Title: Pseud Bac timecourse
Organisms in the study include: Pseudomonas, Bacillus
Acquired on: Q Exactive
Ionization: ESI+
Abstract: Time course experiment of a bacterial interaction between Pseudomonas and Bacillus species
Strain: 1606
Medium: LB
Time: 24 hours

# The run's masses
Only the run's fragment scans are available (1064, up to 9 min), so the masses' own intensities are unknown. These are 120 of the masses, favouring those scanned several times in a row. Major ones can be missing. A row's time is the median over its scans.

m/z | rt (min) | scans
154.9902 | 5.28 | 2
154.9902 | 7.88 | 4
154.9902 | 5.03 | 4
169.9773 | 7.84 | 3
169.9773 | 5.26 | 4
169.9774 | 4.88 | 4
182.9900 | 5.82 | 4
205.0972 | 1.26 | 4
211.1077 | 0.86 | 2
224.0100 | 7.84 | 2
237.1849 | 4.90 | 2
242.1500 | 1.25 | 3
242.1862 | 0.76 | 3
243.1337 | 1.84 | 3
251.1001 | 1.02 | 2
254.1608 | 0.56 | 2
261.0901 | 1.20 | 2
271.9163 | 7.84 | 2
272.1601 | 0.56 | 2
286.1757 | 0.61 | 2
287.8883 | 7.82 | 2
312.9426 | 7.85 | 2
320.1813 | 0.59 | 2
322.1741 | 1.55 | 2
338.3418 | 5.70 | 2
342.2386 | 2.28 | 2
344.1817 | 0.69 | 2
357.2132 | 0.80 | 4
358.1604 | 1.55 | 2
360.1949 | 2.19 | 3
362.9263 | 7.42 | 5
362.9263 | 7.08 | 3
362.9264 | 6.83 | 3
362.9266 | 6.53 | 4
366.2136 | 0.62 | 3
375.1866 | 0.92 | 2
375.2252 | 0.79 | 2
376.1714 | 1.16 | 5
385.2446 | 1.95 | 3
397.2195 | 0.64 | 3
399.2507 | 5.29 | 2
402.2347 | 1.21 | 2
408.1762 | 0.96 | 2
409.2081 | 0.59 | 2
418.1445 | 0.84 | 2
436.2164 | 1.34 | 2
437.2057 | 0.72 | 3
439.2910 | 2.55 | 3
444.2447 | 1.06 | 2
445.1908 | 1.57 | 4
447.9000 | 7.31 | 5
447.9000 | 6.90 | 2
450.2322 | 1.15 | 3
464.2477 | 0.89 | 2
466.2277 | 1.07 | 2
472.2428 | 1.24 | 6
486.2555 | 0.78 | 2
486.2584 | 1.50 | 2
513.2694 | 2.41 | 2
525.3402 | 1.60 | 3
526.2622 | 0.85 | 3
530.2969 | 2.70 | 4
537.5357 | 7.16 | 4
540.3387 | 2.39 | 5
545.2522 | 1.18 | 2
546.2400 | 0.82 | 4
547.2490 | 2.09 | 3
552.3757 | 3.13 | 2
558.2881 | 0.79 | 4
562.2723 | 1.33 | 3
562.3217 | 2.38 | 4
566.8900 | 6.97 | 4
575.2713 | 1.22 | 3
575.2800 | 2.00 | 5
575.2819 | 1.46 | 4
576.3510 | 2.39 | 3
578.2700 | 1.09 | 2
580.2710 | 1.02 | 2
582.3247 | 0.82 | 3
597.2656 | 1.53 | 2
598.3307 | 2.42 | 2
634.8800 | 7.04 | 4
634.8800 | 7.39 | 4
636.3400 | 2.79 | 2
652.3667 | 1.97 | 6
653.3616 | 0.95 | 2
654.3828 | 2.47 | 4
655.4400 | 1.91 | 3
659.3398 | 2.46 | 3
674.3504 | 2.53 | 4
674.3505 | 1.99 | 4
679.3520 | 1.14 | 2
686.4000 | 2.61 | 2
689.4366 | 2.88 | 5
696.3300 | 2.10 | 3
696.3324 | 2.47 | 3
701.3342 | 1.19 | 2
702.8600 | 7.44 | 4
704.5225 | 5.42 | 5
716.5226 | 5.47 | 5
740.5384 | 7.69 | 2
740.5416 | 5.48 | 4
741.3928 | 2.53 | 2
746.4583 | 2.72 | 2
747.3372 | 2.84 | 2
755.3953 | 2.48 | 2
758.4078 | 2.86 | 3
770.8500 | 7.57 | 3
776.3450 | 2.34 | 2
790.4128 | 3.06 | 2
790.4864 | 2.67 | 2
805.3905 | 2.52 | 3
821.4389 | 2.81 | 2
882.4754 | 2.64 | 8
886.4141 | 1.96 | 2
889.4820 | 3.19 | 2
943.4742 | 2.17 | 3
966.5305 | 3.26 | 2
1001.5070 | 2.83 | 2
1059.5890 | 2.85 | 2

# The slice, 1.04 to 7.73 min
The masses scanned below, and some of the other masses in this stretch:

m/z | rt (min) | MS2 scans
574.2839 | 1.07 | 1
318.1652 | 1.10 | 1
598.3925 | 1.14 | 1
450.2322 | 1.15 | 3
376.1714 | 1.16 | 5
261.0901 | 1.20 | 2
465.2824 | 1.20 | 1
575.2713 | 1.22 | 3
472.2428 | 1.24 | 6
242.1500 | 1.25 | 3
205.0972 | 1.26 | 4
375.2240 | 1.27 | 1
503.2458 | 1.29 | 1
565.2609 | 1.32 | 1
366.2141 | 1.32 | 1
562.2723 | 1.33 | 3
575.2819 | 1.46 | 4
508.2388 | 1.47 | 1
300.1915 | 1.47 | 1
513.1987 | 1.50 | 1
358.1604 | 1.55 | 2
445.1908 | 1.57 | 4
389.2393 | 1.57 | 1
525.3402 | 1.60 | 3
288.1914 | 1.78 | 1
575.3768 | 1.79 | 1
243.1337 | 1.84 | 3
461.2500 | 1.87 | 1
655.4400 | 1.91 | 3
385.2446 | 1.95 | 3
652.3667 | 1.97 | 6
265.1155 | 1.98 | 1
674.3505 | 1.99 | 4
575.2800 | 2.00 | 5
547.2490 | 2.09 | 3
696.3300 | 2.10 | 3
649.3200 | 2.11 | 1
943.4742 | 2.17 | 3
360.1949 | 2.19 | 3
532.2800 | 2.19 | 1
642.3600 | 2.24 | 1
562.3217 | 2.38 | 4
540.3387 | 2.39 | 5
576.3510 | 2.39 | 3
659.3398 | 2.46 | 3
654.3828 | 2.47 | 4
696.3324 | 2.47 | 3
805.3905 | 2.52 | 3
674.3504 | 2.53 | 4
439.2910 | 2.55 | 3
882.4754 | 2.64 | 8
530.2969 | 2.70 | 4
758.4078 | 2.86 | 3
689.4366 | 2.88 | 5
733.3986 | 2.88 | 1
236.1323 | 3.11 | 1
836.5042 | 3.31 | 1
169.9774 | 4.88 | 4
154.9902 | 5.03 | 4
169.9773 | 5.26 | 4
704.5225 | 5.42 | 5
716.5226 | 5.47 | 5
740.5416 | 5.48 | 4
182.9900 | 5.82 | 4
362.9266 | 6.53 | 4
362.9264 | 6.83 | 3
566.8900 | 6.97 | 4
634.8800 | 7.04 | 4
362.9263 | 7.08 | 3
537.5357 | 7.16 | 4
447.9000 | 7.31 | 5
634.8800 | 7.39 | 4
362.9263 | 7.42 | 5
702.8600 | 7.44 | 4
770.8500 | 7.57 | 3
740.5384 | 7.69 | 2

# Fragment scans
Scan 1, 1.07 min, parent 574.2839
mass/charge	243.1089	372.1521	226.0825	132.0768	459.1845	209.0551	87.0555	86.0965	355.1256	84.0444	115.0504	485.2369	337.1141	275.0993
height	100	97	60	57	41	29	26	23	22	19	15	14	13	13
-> Likely formula C23H39N7O10 ([M+H]+, ion C23H40N7O10+). Estimated probability 0.97.
Peak assignments: 372.1521 C14H22N5O7+; 355.1256 C14H19N4O7+; 275.0993 C9H15N4O6+; 243.1089 C9H15N4O4+; 226.0825 C9H12N3O4+; 209.0551 C9H9N2O4+; 132.0768 C4H10N3O2+; 115.0504 C4H7N2O2+; 87.0555 C3H7N2O+; 86.0965 C5H12N+; 84.0444 C4H6NO+

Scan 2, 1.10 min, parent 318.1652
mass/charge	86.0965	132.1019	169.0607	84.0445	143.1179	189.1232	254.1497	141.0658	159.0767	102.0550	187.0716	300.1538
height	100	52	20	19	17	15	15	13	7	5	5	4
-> Likely formula C13H23N3O6 ([M+H]+, ion C13H24N3O6+). Estimated probability 1.00. Class: Carboxylic acids and derivatives.
Peak assignments: 254.1497 C12H20N3O3+; 189.1232 C8H17N2O3+; 187.0716 C7H11N2O4+; 169.0607 C7H9N2O3+; 159.0767 C6H11N2O3+; 143.1179 C7H15N2O+; 141.0658 C6H9N2O2+; 132.1019 C6H14NO2+; 102.0550 C4H8NO2+; 86.0965 C5H12N+; 84.0445 C4H6NO+
Structure candidates for C13H23N3O6 [M+H]+, most likely first: Glu-Gly-Leu, CC(C)CC(NC(=O)CNC(=O)C(N)CCC(=O)O)C(=O)O (0.16); Glu-Gly-Ile, CCC(C)C(NC(=O)CNC(=O)C(N)CCC(=O)O)C(=O)O (0.08); other (0.76)

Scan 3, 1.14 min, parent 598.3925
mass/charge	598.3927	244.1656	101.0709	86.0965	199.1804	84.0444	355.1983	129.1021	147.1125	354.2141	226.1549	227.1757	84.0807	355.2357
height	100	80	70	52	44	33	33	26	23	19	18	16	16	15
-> Likely formula C28H51N7O7 ([M+H]+, ion C28H52N7O7+). Estimated probability 1.00.
Peak assignments: 598.3927 precursor; 355.2357 C19H33NO5+•; 355.1983 C16H27N4O5+; 354.2141 C16H28N5O4+; 244.1656 C11H22N3O3+; 227.1757 C12H23N2O2+; 226.1549 C11H20N3O2+; 199.1804 C11H23N2O+; 147.1125 C6H15N2O2+; 129.1021 C6H13N2O+; 101.0709 C4H9N2O+; 86.0965 C5H12N+; 84.0807 C5H10N+; 84.0444 C4H6NO+

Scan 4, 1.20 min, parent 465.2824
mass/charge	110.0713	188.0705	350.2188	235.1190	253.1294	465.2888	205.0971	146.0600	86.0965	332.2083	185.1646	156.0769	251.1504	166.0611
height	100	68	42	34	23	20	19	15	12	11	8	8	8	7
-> Likely formula C22H36N6O5 ([M+H]+, ion C22H37N6O5+). Estimated probability 0.95. Class: Polypeptides.
Peak assignments: 350.2188 C17H28N5O3+; 332.2083 C17H26N5O2+; 253.1294 C11H17N4O3+; 251.1504 C12H19N4O2+; 235.1190 C11H15N4O2+; 205.0971 C11H13N2O2+; 188.0705 C11H10NO2+; 185.1646 C10H21N2O+; 166.0611 C7H8N3O2+; 156.0769 C6H10N3O2+; 146.0600 C9H8NO+; 110.0713 C5H8N3+; 86.0965 C5H12N+

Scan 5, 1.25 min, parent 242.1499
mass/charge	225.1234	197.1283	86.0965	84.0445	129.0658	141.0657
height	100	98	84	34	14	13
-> The ion is C11H20N3O3+. Estimated probability 1.00. Class: Carboxylic acids and derivatives.
Peak assignments: 225.1234 C11H17N2O3+; 197.1283 C10H17N2O2+; 141.0657 C6H9N2O2+; 129.0658 C5H9N2O2+; 86.0965 C5H12N+; 84.0445 C4H6NO+

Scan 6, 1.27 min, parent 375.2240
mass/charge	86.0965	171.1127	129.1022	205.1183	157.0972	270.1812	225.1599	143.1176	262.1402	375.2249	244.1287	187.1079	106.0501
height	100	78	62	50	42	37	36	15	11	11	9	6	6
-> Likely formula C16H30N4O6 ([M+H]+, ion C16H31N4O6+). Estimated probability 1.00. Class: Polypeptides.
Peak assignments: 375.2249 precursor; 270.1812 C13H24N3O3+; 262.1402 C10H20N3O5+; 244.1287 C10H18N3O4+; 225.1599 C12H21N2O2+; 205.1183 C8H17N2O4+; 187.1079 C8H15N2O3+; 171.1127 C8H15N2O2+; 157.0972 C7H13N2O2+; 143.1176 C7H15N2O+; 129.1022 C6H13N2O+; 106.0501 C3H8NO3+; 86.0965 C5H12N+
Structure candidates for C16H30N4O6 [M+H]+, most likely first: CCC(C)C(N)C(=O)NCC(=O)NC(C(=O)NC(CO)C(=O)O)C(C)C (in silico) (0.06); CC(C)CC(N)C(=O)NCC(=O)NC(C(=O)NC(CO)C(=O)O)C(C)C (in silico) (0.05); other (0.89)

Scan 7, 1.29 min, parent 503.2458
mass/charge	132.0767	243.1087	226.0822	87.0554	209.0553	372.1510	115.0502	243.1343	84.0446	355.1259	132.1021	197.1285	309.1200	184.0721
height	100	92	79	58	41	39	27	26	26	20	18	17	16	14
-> Likely formula C20H34N6O9 ([M+H]+, ion C20H35N6O9+). Estimated probability 0.99. Class: Polypeptides.
Peak assignments: 372.1510 C14H22N5O7+; 309.1200 C13H17N4O5+; 243.1087 C9H15N4O4+; 226.0822 C9H12N3O4+; 209.0553 C9H9N2O4+; 197.1285 C10H17N2O2+; 132.1021 C6H14NO2+; 132.0767 C4H10N3O2+; 115.0502 C4H7N2O2+; 87.0554 C3H7N2O+; 84.0446 C4H6NO+
Structure candidates for C20H34N6O9 [M+H]+, most likely first: CC(C)CC(NC(=O)C(CCC(=O)O)NC(=O)C(CCC(N)=O)NC(=O)C(N)CC(N)=O)C(=O)O (in silico) (0.08); CCC(C)C(NC(=O)C(CCC(=O)O)NC(=O)C(CCC(N)=O)NC(=O)C(N)CC(N)=O)C(=O)O (in silico) (0.03); other (0.89)

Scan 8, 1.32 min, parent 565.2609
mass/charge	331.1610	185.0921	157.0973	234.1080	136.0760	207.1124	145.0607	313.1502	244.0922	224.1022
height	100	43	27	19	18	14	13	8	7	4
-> Likely formula C25H36N6O9 ([M+H]+, ion C25H37N6O9+). Estimated probability 0.97. Class: Polypeptides.
Peak assignments: 331.1610 C13H23N4O6+; 244.0922 C9H14N3O5+; 234.1080 C8H16N3O5+; 224.1022 C10H14N3O3+; 207.1124 C11H15N2O2+; 185.0921 C8H13N2O3+; 157.0973 C7H13N2O2+; 145.0607 C5H9N2O3+; 136.0760 C8H10NO+
Structure candidates for C25H36N6O9 [M+H]+, most likely first: CC(N)C(=O)NC(Cc1ccc(O)cc1)C(=O)N1CCCC1C(=O)NC(CO)C(=O)NCC(=O)NC(C)C(=O)O (in silico) (0.10); CC(NC(=O)CNC(=O)C(CO)NC(=O)C1CCCN1C(=O)C(C)NC(=O)C(N)Cc1ccc(O)cc1)C(=O)O (in silico) (0.03); other (0.87)

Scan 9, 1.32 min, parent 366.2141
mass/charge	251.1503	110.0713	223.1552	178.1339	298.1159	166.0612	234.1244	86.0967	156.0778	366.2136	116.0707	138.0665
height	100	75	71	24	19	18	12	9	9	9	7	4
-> Likely formula C17H27N5O4 ([M+H]+, ion C17H28N5O4+). Estimated probability 0.97.
Peak assignments: 366.2136 precursor; 251.1503 C12H19N4O2+; 234.1244 C12H16N3O2+; 223.1552 C11H19N4O+; 178.1339 C10H16N3+; 166.0612 C7H8N3O2+; 138.0665 C6H8N3O+; 116.0707 C5H10NO2+; 110.0713 C5H8N3+; 86.0967 C5H12N+
Structure candidates for C17H27N5O4 [M+H]+, most likely first: CC(C)CC(NC(=O)C(N)Cc1cnc[nH]1)C(=O)N1CCCC1C(=O)O (0.44); CCC(C)C(NC(=O)C(N)Cc1cnc[nH]1)C(=O)N1CCCC1C(=O)O (0.16); other (0.40)

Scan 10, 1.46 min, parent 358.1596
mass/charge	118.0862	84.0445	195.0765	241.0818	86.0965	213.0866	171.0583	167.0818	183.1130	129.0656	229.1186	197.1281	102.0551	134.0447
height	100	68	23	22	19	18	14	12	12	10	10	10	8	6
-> Ion formula probably C15H24N3O7+. Estimated probability 0.83.
Peak assignments: 241.0818 C10H13N2O5+; 229.1186 C10H17N2O4+; 213.0866 C9H13N2O4+; 197.1281 C10H17N2O2+; 195.0765 C9H11N2O3+; 183.1130 C9H15N2O2+; 167.0818 C8H11N2O2+; 134.0447 C4H8NO4+; 129.0656 C5H9N2O2+; 118.0862 C5H12NO2+; 102.0551 C4H8NO2+; 86.0965 C5H12N+; 84.0445 C4H6NO+

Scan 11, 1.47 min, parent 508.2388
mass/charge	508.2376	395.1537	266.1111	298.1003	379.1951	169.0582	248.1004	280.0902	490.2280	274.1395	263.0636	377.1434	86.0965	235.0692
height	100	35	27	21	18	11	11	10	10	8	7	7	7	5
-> Likely formula C21H35N5O8 ([M+Na]+, ion C21H35N5NaO8+). Estimated probability 0.94.
Peak assignments: 508.2376 precursor; 490.2280 C21H33N5NaO7+; 395.1537 C15H24N4NaO7+; 379.1951 C16H28N4NaO5+; 377.1434 C15H22N4NaO6+; 280.0902 C10H15N3NaO5+; 274.1395 C11H20N3O5+; 266.1111 C10H17N3NaO4+; 263.0636 C10H12N2NaO5+; 248.1004 C10H15N3NaO3+; 235.0692 C9H12N2NaO4+; 169.0582 C5H10N2NaO3+; 86.0965 C5H12N+

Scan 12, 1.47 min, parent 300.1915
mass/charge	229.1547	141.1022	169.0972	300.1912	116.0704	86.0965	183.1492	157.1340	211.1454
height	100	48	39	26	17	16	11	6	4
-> Tentatively Ala-Pro-Ile, CCC(C)C(NC(=O)C1CCCN1C(=O)C(C)N)C(=O)O or a related isomer (C14H25N3O4, [M+H]+). Estimated probability 0.52.
Peak assignments: 300.1912 precursor; 229.1547 C11H21N2O3+; 183.1492 C10H19N2O+; 169.0972 C8H13N2O2+; 157.1340 C8H17N2O+; 141.1022 C7H13N2O+; 116.0704 C5H10NO2+; 86.0965 C5H12N+
Structure candidates for C14H25N3O4 [M+H]+, most likely first: Ala-Pro-Ile, CCC(C)C(NC(=O)C1CCCN1C(=O)C(C)N)C(=O)O (0.29); Ala-Ile-Pro, CCC(C)C(NC(=O)C(C)N)C(=O)N1CCCC1C(=O)O (0.09); Ala-Pro-Leu, CC(C)CC(NC(=O)C1CCCN1C(=O)C(C)N)C(=O)O (0.06); Ala-Leu-Pro, CC(C)CC(NC(=O)C(C)N)C(=O)N1CCCC1C(=O)O (0.04); other (0.52)

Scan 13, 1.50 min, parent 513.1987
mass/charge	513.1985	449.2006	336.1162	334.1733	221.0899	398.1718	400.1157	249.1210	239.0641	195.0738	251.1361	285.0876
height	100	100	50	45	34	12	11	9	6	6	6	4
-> Likely formula C20H34N4O8S ([M+Na]+, ion C20H34N4NaO8S+). Estimated probability 0.99. Class: Polypeptides.
Peak assignments: 513.1985 precursor; 449.2006 C19H30N4NaO7+; 400.1157 C14H23N3NaO7S+; 398.1718 C16H29N3NaO5S+; 336.1162 C13H19N3NaO6+; 334.1733 C15H25N3NaO4+; 251.1361 C11H20N2NaO3+; 249.1210 C11H18N2NaO3+; 221.0899 C9H14N2NaO3+; 195.0738 C7H12N2NaO3+

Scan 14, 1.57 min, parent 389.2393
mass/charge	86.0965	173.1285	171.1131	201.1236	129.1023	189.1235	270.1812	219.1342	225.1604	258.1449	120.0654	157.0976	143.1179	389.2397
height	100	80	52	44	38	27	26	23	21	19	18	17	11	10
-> Likely formula C17H32N4O6 ([M+H]+, ion C17H33N4O6+). Estimated probability 0.95. Class: Polypeptides.
Peak assignments: 389.2397 precursor; 270.1812 C13H24N3O3+; 258.1449 C11H20N3O4+; 225.1604 C12H21N2O2+; 219.1342 C9H19N2O4+; 201.1236 C9H17N2O3+; 189.1235 C8H17N2O3+; 173.1285 C8H17N2O2+; 171.1131 C8H15N2O2+; 157.0976 C7H13N2O2+; 143.1179 C7H15N2O+; 129.1023 C6H13N2O+; 120.0654 C4H10NO3+; 86.0965 C5H12N+

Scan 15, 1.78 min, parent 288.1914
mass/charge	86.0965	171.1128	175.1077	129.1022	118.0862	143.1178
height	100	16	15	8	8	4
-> Tentatively Ile-Gly-Val, CCC(C)C(N)C(=O)NCC(=O)NC(C(=O)O)C(C)C or a related isomer (C13H25N3O4, [M+H]+). Estimated probability 0.57.
Peak assignments: 175.1077 C7H15N2O3+; 171.1128 C8H15N2O2+; 143.1178 C7H15N2O+; 129.1022 C6H13N2O+; 118.0862 C5H12NO2+; 86.0965 C5H12N+

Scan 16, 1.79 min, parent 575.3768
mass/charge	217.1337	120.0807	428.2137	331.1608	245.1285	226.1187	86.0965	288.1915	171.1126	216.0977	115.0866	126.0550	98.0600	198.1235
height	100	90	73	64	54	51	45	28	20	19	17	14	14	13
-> Elutes with scan 15, and together they fit one molecule, C13H25N3O4, as [M+H]+ there and [2M+H]+ here. So this ion is probably C26H51N6O8+.
Peak assignments: 428.2137 C20H32N2O8+•; 331.1608 C13H23N4O6+; 288.1915 C13H26N3O4+; 245.1285 C14H17N2O2+; 226.1187 C10H16N3O3+; 217.1337 C13H17N2O+; 216.0977 C8H14N3O4+; 198.1235 C9H16N3O2+; 171.1126 C8H15N2O2+; 126.0550 C6H8NO2+; 120.0807 C8H10N+; 115.0866 C5H11N2O+; 98.0600 C5H8NO+; 86.0965 C5H12N+

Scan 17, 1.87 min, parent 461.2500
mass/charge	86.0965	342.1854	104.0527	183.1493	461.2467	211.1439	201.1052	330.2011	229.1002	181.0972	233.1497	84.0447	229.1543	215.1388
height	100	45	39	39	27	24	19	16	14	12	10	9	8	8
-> Ranked ion formulas (unconfirmed): C22H41N2O4S2+ 0.68. Top candidate: [M+H]+ of C22H40N2O4S2. Under C22H41N2O4S2+: fragments: 233.1497 C10H21N2O4+, 229.1543 C11H21N2O3+, 215.1388 C10H19N2O3+, 211.1439 C11H19N2O2+, 201.1052 C9H17N2OS+, 183.1493 C10H19N2O+, 181.0972 C9H13N2O2+, 104.0527 C4H10NS+, 86.0965 C5H12N+, 84.0447 C4H6NO+.

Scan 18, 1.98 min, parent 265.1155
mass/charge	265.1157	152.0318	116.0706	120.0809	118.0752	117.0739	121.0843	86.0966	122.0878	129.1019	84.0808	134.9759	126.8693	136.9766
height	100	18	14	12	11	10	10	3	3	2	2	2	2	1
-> Ion formula probably C11H18N2NaO4+. Estimated probability 0.57.
Peak assignments: 265.1157 precursor; 152.0318 C5H7NNaO3+; 129.1019 C6H13N2O+; 120.0809 C8H10N+; 116.0706 C5H10NO2+; 86.0966 C5H12N+; 84.0808 C5H10N+

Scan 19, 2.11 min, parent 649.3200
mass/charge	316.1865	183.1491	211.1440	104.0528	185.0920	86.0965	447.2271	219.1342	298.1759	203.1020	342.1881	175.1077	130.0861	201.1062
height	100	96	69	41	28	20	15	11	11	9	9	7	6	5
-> Likely formula C27H48N6O10S ([M+H]+, ion C27H49N6O10S+). Estimated probability 0.86.
Peak assignments: 316.1865 C14H26N3O5+; 298.1759 C14H24N3O4+; 219.1342 C9H19N2O4+; 211.1440 C11H19N2O2+; 203.1020 C8H15N2O4+; 201.1062 C9H17N2OS+; 185.0920 C8H13N2O3+; 183.1491 C10H19N2O+; 175.1077 C7H15N2O3+; 130.0861 C6H12NO2+; 104.0528 C4H10NS+; 86.0965 C5H12N+

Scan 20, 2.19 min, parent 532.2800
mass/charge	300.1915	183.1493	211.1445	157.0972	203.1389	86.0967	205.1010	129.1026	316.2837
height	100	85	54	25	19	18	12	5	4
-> Small ions: 157.0972 C7H13N2O2+, 86.0967 C5H12N+. Possible markers: 86.0967 (leucine or isoleucine immonium).

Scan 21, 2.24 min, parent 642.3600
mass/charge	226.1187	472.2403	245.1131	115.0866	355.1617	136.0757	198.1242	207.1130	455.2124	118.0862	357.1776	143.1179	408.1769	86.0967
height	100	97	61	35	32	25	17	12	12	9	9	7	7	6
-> Small ions: 143.1179 C7H15N2O+, 136.0757 C8H10NO+, 118.0862 C5H12NO2+, 115.0866 C5H11N2O+, 86.0967 C5H12N+. Possible markers: 136.0757 (tyrosine immonium).

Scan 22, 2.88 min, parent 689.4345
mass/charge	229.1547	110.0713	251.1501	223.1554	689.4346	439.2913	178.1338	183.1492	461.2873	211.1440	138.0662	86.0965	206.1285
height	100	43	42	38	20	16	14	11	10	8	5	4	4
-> Tentatively CC(C)CC(NC(=O)C1CCCN1C(=O)C(CC(C)C)NC(=O)C1CCCN1C(=O)C(CC(C)C)NC(=O)C(N)Cc1cnc[nH]1)C(=O)O or a related isomer (C34H56N8O7, [M+H]+). Estimated probability 0.51.
Peak assignments: 689.4346 precursor; 461.2873 C23H37N6O4+; 251.1501 C12H19N4O2+; 229.1547 C11H21N2O3+; 223.1554 C11H19N4O+; 211.1440 C11H19N2O2+; 206.1285 C11H16N3O+; 183.1492 C10H19N2O+; 178.1338 C10H16N3+; 138.0662 C6H8N3O+; 110.0713 C5H8N3+; 86.0965 C5H12N+
Structure candidates for C34H56N8O7 [M+H]+, most likely first: CC(C)CC(NC(=O)C1CCCN1C(=O)C(CC(C)C)NC(=O)C1CCCN1C(=O)C(CC(C)C)NC(=O)C(N)Cc1cnc[nH]1)C(=O)O (0.31); CC(C)CC(N)C(=O)NC(Cc1cnc[nH]1)C(=O)NC(CC(C)C)C(=O)N1CCCC1C(=O)NC(CC(C)C)C(=O)N1CCCC1C(=O)O (0.04); other (0.65)

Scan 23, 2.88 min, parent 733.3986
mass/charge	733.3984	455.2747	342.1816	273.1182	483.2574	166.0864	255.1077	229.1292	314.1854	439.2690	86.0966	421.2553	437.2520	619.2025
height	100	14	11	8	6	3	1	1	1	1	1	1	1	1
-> Appears at about the same time as scan 22, and the two masses fit one molecule, C34H56N8O7, as [M+H]+ there and [M+2Na-H]+ here. Going by this scan only: Small ions: 166.0864 C9H12NO2+, 86.0966 C5H12N+.

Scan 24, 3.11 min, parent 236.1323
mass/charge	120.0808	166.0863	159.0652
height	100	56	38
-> No annotation.

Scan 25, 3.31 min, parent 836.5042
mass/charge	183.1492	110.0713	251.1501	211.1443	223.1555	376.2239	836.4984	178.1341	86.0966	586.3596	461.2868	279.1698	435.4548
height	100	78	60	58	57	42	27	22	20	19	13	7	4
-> Small ions: 110.0713 C5H8N3+, 86.0966 C5H12N+. Possible markers: 110.0713 (histidine immonium), 86.0966 (leucine or isoleucine immonium).

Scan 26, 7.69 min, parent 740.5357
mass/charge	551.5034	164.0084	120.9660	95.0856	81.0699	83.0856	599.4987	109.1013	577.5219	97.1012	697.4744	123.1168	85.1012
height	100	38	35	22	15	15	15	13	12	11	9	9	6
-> Small ions: 123.1168 C9H15+, 109.1013 C8H13+, 97.1012 C7H13+, 95.0856 C7H11+, 85.1012 C6H13+, 83.0856 C6H11+, 81.0699 C6H9+.

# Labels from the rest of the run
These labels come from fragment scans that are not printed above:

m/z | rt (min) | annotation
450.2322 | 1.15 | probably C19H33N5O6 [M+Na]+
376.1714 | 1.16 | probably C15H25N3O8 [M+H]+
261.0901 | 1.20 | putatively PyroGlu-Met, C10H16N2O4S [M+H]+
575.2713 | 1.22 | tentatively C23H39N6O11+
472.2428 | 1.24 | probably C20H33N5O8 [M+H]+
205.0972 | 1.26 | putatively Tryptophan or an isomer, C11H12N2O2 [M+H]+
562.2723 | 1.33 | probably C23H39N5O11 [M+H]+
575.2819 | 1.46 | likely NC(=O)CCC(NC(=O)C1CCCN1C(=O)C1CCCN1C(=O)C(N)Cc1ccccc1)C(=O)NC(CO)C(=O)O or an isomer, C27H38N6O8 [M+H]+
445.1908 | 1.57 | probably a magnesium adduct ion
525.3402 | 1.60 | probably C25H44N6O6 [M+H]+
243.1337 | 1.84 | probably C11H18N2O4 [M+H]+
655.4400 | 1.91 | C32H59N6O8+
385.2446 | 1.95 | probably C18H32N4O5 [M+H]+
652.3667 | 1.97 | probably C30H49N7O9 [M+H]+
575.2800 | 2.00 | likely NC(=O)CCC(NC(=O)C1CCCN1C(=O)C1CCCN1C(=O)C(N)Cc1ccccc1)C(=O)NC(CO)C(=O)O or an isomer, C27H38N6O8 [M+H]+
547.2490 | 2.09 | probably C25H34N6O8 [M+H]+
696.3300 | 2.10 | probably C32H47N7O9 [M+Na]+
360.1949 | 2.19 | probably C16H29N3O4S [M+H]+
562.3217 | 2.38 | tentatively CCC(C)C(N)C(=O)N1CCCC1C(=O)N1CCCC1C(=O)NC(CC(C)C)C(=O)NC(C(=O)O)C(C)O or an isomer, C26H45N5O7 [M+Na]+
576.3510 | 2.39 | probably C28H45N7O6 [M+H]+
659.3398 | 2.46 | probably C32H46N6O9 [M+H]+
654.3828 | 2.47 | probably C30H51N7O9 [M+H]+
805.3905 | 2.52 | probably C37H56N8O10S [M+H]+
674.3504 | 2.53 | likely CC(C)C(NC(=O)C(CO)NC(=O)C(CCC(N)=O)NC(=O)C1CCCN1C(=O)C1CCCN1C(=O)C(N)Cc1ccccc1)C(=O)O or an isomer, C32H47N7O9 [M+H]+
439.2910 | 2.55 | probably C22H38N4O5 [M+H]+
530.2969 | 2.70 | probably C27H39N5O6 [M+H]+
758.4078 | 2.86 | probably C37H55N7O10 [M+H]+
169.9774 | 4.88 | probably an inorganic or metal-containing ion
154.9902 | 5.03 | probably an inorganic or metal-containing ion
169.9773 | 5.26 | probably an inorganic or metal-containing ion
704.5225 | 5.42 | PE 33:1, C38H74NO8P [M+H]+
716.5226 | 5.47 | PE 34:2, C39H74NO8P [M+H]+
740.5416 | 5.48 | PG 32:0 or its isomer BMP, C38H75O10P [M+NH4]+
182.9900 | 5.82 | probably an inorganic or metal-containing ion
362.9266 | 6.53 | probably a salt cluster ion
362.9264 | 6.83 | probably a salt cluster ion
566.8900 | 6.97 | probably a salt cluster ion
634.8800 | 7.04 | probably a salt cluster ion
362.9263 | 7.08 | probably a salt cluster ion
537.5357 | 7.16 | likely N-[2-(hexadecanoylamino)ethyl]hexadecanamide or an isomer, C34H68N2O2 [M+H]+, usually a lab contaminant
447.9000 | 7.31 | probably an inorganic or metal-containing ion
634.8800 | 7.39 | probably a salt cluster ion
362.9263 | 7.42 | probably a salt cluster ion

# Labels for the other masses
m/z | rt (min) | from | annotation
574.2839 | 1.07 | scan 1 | probably C23H39N7O10 [M+H]+
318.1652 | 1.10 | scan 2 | probably C13H23N3O6 [M+H]+
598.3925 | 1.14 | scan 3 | probably C28H51N7O7 [M+H]+
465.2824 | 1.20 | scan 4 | probably C22H36N6O5 [M+H]+
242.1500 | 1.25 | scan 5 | C11H20N3O3+
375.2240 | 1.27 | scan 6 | probably C16H30N4O6 [M+H]+
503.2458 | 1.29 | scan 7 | probably C20H34N6O9 [M+H]+
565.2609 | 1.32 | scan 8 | probably C25H36N6O9 [M+H]+
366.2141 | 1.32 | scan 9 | probably C17H27N5O4 [M+H]+
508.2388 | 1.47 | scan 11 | probably C21H35N5O8 [M+Na]+
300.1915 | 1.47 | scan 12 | tentatively Ala-Pro-Ile or an isomer, C14H25N3O4 [M+H]+
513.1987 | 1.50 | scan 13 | probably C20H34N4O8S [M+Na]+
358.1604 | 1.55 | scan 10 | tentatively C15H24N3O7+
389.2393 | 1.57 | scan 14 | probably C17H32N4O6 [M+H]+
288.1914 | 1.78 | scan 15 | tentatively Ile-Gly-Val or an isomer, C13H25N3O4 [M+H]+
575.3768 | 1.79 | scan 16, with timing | probably [2M+H]+ of the molecule that gives 288.1914 (tentatively Ile-Gly-Val or an isomer)
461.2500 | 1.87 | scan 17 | unknown
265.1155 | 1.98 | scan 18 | tentatively C11H18N2NaO4+
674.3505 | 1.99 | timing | probably [M+Na]+ of the molecule that gives 652.3667 (C30H49N7O9)
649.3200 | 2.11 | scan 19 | probably C27H48N6O10S [M+H]+
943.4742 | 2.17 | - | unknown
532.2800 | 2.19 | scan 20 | unknown
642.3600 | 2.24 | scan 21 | unknown
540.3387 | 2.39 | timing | probably [M+H]+ of the molecule that gives 562.3217 (C26H45N5O7)
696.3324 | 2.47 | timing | probably [M+Na]+ of the molecule that gives 674.3504 (C32H47N7O9)
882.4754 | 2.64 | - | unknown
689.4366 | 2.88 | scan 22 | tentatively CC(C)CC(NC(=O)C1CCCN1C(=O)C(CC(C)C)NC(=O)C1CCCN1C(=O)C(CC(C)C)NC(=O)C(N)Cc1cnc[nH]1)C(=O)O or an isomer, C34H56N8O7 [M+H]+
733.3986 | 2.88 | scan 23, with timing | probably [M+2Na-H]+ of the molecule that gives 689.4366 (C34H56N8O7)
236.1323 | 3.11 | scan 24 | unknown
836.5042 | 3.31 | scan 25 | unknown
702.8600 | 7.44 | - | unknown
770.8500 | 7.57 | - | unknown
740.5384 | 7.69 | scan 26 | unknown

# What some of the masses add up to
- At 1.78 min, 2 masses probably come from one molecule, tentatively Ile-Gly-Val or an isomer (C13H25N3O4): 288.1914 [M+H]+ and 575.3768 [2M+H]+.
- At 1.97 min, 2 masses probably come from one molecule, C30H49N7O9: 652.3667 [M+H]+ and 674.3505 [M+Na]+.
- At 2.38 min, 2 masses probably come from one molecule, tentatively CCC(C)C(N)C(=O)N1CCCC1C(=O)N1CCCC1C(=O)NC(CC(C)C)C(=O)NC(C(=O)O)C(C)O or an isomer (C26H45N5O7): 562.3217 [M+Na]+ and 540.3387 [M+H]+.
- At 2.53 min, 2 masses probably come from one molecule, likely CC(C)C(NC(=O)C(CO)NC(=O)C(CCC(N)=O)NC(=O)C1CCCN1C(=O)C1CCCN1C(=O)C(N)Cc1ccccc1)C(=O)O or an isomer (C32H47N7O9): 674.3504 [M+H]+ and 696.3324 [M+Na]+.
- At 2.88 min, 2 masses probably come from one molecule, tentatively CC(C)CC(NC(=O)C1CCCN1C(=O)C(CC(C)C)NC(=O)C1CCCN1C(=O)C(CC(C)C)NC(=O)C(N)Cc1cnc[nH]1)C(=O)O or an isomer (C34H56N8O7): 689.4366 [M+H]+ and 733.3986 [M+2Na-H]+.